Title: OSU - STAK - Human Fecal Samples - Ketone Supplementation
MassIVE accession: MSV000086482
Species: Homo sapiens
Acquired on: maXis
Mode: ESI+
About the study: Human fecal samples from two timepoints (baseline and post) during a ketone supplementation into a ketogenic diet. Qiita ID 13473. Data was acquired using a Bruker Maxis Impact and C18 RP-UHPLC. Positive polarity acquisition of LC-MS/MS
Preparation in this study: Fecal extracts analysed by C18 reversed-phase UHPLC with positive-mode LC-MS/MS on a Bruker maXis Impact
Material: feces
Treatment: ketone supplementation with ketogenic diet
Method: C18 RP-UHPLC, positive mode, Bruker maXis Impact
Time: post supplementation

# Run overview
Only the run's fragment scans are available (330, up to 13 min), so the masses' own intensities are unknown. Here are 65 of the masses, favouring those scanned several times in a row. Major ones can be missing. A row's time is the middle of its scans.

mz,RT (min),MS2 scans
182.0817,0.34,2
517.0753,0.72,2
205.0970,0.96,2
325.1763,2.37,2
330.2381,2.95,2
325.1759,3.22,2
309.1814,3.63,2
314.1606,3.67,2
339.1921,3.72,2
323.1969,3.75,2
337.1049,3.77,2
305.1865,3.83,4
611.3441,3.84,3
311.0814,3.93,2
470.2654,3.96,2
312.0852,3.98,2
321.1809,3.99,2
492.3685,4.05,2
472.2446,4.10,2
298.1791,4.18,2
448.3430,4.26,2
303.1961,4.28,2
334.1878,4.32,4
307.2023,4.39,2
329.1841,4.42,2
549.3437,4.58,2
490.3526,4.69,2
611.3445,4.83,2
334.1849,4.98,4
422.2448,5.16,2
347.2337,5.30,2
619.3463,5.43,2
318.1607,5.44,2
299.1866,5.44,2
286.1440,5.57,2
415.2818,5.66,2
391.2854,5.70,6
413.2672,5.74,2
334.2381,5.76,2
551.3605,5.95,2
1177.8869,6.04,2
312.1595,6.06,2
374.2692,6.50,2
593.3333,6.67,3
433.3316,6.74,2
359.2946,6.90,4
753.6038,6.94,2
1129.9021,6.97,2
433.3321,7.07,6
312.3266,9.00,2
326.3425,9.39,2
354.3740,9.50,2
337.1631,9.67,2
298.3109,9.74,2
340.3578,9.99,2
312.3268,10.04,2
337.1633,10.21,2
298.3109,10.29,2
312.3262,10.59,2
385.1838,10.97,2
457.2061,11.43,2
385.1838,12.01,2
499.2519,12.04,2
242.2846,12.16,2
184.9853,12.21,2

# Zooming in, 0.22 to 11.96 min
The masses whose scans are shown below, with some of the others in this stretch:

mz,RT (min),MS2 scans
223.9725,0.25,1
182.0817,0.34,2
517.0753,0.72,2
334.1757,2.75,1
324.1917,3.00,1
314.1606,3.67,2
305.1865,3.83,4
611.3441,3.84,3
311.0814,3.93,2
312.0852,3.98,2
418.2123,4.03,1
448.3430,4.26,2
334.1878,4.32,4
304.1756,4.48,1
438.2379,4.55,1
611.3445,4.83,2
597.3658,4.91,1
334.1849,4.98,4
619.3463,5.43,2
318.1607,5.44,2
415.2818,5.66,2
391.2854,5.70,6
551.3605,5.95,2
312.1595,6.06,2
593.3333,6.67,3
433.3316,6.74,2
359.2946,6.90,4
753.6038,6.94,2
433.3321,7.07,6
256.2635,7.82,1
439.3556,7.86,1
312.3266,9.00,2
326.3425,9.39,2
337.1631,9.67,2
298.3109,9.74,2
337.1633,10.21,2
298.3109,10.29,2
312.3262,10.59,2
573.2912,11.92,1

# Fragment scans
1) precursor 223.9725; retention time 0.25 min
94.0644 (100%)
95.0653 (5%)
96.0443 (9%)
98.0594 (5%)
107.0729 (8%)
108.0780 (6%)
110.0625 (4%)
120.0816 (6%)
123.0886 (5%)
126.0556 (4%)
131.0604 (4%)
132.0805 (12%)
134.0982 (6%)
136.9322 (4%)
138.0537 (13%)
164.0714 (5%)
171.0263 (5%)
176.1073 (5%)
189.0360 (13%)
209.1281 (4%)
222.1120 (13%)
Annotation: Unknown.

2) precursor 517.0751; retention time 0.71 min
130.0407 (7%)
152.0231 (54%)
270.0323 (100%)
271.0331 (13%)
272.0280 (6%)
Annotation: Ion formula probably C16H20F2N6NaO6S2+. (p = 0.90) Likely class: Nucleoside and nucleotide analogues.

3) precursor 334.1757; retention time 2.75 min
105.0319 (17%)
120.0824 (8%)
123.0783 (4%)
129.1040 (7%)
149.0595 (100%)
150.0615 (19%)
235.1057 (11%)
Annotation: Tentative formulas, best first: C17H24N3O4+ 0.10.

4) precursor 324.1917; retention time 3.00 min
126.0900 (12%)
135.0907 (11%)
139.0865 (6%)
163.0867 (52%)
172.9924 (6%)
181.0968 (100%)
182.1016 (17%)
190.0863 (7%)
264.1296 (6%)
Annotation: Tentative formulas, best first: C16H26N3O4+ 0.69. Top candidate: [M+H]+ of C16H25N3O4. Assuming C16H26N3O4+: peaks explained: 190.0863 C11H12NO2+, 181.0968 C9H13N2O2+, 163.0867 C9H11N2O+, 139.0865 C7H11N2O+, 135.0907 C8H11N2+, 126.0900 C7H12NO+.

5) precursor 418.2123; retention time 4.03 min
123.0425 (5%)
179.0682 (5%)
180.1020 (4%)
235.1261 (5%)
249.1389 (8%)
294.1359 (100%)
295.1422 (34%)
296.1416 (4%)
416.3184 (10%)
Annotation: Tentative formulas, best first: C25H28N3O3+ 0.35.

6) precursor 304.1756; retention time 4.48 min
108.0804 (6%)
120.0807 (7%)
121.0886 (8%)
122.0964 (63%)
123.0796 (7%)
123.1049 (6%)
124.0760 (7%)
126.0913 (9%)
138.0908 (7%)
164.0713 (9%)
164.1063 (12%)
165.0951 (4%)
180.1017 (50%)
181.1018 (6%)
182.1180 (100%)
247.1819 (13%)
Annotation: Tentative formulas, best first: C14H26NO6+ 0.51. Assuming C14H26NO6+: assigned ions: 182.1180 C10H16NO2+, 164.1063 C10H14NO+, 138.0908 C8H12NO+, 126.0913 C7H12NO+, 124.0760 C7H10NO+, 123.0796 C8H11O+, 122.0964 C8H12N+, 120.0807 C8H10N+, 108.0804 C7H10N+.

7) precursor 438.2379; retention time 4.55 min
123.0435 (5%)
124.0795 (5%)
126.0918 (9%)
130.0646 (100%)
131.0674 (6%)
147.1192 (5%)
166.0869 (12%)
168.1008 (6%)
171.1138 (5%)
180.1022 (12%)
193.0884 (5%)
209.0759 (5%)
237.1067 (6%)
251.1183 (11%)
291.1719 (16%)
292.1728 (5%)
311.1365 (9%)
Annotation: Likely formula C25H31N3O4 ([M+H]+, ion C25H32N3O4+). (p = 0.83).
Assigned peaks: 123.0435 = C7H7O2+ | 126.0918 = C7H12NO+ | 130.0646 = C9H8N+ | 168.1008 = C9H14NO2+ | 180.1022 = C10H14NO2+ | 251.1183 = C16H15N2O+ (C9H17NO3 lost) | 311.1365 = C18H19N2O3+ (C7H13NO lost)

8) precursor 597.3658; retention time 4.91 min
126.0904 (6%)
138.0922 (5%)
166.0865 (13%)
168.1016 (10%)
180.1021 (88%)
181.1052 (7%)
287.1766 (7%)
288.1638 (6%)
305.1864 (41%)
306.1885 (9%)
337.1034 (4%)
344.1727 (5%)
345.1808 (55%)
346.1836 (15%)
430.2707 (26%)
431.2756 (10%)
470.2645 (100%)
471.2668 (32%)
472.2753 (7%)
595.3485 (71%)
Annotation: Tentatively Stercobilinogen, CCC1C(=O)NC(Cc2[nH]c(Cc3[nH]c(CC4NC(=O)C(C)C4CC)c(C)c3CCC(=O)O)c(CCC(=O)O)c2C)C1C (C33H48N4O6, [M+H]+). (p = 0.70). Likely class: Tetrapyrroles and derivatives.
Chance of each structure for C33H48N4O6 [M+H]+: 0.70 Stercobilinogen, CCC1C(=O)NC(Cc2[nH]c(Cc3[nH]c(CC4NC(=O)C(C)C4CC)c(C)c3CCC(=O)O)c(CCC(=O)O)c2C)C1C | 0.30 something else
Assigned peaks: 126.0904 = C7H12NO+ | 166.0865 = C9H12NO2+ | 168.1016 = C9H14NO2+ | 180.1021 = C10H14NO2+ | 305.1864 = C17H25N2O3+ | 345.1808 = C19H25N2O4+ | 470.2645 = C26H36N3O5+ (C7H13NO lost)

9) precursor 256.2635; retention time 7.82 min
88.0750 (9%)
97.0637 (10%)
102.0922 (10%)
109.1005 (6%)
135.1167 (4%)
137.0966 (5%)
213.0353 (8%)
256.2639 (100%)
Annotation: Composition C16H34NO+; not identified further. (p = 1.00). Likely class: Fatty Acyls.
Assigned peaks: 88.0750 = C4H10NO+ (C12H24 lost) | 97.0637 = C6H9O+ | 109.1005 = C8H13+ | 135.1167 = C10H15+ | 256.2639 = C16H34NO+ (precursor)

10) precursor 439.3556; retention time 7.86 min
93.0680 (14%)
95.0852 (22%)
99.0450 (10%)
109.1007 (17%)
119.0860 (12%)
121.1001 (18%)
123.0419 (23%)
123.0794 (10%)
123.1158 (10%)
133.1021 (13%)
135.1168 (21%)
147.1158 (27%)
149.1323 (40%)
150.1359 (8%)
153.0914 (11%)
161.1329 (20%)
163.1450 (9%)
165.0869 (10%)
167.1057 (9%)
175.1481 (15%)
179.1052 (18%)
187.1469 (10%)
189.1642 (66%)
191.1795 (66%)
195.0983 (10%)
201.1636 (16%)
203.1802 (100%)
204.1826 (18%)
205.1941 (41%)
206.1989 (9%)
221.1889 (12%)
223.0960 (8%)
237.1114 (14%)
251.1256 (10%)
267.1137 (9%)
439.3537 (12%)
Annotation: Composition C30H47O2+; not identified further. (p = 1.00). Likely class: Prenol lipids.
Assigned peaks: 95.0852 = C7H11+ | 109.1007 = C8H13+ | 119.0860 = C9H11+ | 121.1001 = C9H13+ | 123.0794 = C8H11O+ | 123.1158 = C9H15+ | 135.1168 = C10H15+ | 147.1158 = C11H15+ | 149.1323 = C11H17+ | 153.0914 = C9H13O2+ | 161.1329 = C12H17+ | 167.1057 = C10H15O2+ | 175.1481 = C13H19+ | 179.1052 = C11H15O2+ | 187.1469 = C14H19+ | 189.1642 = C14H21+ | 191.1795 = C14H23+ | 201.1636 = C15H21+ | 205.1941 = C15H25+ | 221.1889 = C15H25O+ | 439.3537 = C30H47O2+ (precursor)

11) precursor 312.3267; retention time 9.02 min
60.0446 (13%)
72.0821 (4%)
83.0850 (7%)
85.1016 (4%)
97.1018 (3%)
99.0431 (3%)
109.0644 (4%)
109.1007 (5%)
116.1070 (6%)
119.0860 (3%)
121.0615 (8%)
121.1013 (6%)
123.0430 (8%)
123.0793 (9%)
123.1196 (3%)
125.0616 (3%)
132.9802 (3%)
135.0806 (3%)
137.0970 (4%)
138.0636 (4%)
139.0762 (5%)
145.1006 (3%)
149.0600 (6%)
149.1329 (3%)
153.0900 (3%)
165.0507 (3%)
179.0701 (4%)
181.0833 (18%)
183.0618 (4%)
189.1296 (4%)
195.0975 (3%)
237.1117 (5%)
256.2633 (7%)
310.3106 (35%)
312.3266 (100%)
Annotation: Ion formula probably C20H42NO+.

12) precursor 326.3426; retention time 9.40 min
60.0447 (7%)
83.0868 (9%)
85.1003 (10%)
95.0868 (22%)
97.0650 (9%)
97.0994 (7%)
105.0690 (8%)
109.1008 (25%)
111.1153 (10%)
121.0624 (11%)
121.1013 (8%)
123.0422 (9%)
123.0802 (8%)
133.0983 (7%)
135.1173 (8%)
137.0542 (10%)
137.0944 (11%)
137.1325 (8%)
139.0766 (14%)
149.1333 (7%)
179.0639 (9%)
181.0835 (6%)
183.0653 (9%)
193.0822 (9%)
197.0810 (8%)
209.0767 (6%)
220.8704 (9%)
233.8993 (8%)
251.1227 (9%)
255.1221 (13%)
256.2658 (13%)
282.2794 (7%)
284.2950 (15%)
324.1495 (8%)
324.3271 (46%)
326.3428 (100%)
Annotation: Ion formula probably C21H44NO+. This scan alone may not settle the call.

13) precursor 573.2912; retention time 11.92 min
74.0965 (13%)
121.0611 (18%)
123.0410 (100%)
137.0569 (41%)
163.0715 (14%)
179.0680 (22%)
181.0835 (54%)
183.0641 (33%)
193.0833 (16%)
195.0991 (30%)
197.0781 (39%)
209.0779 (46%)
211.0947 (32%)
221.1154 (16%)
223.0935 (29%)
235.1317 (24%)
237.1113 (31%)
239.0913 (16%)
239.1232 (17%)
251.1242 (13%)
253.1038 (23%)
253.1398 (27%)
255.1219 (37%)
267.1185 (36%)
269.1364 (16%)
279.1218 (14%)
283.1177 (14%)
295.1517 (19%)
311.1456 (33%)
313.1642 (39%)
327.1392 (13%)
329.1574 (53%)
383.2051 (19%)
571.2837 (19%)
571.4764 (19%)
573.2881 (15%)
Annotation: Fragments with one fitting formula: 74.0965 C4H12N+.

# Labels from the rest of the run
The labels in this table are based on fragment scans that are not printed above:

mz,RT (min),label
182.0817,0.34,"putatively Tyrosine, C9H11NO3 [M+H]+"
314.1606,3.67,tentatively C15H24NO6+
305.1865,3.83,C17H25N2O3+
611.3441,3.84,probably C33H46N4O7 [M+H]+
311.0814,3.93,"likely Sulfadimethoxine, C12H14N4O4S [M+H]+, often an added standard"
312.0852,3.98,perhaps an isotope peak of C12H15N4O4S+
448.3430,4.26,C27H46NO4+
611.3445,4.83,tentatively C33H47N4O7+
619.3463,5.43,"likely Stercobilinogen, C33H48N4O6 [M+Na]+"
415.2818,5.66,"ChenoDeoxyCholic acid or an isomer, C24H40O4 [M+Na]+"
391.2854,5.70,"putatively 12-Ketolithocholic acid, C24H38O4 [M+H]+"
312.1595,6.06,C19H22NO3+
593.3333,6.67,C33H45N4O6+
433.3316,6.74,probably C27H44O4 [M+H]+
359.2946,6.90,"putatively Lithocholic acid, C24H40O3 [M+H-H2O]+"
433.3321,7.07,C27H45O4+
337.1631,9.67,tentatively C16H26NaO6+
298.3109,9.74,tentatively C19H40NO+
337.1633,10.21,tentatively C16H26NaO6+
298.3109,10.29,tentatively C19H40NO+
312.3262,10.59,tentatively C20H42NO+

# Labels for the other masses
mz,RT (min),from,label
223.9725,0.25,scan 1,unknown
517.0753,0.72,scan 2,tentatively C16H20F2N6NaO6S2+
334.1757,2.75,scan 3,unknown
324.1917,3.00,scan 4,unknown
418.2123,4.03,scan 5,unknown
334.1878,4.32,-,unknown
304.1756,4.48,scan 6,unknown
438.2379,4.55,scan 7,probably C25H31N3O4 [M+H]+
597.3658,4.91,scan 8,"tentatively Stercobilinogen, C33H48N4O6 [M+H]+"
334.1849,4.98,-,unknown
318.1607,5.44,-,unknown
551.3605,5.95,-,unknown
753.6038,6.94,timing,probably [2M+H]+ of the molecule that gives 359.2946 (putatively Lithocholic acid)
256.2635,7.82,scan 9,C16H34NO+
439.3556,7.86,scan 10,C30H47O2+
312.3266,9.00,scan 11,tentatively C20H42NO+
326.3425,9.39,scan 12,tentatively C21H44NO+
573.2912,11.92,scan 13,unknown

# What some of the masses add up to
- At 6.90 min, 2 masses probably come from one molecule, putatively Lithocholic acid (C24H40O3): 359.2946 [M+H-H2O]+ and 753.6038 [2M+H]+.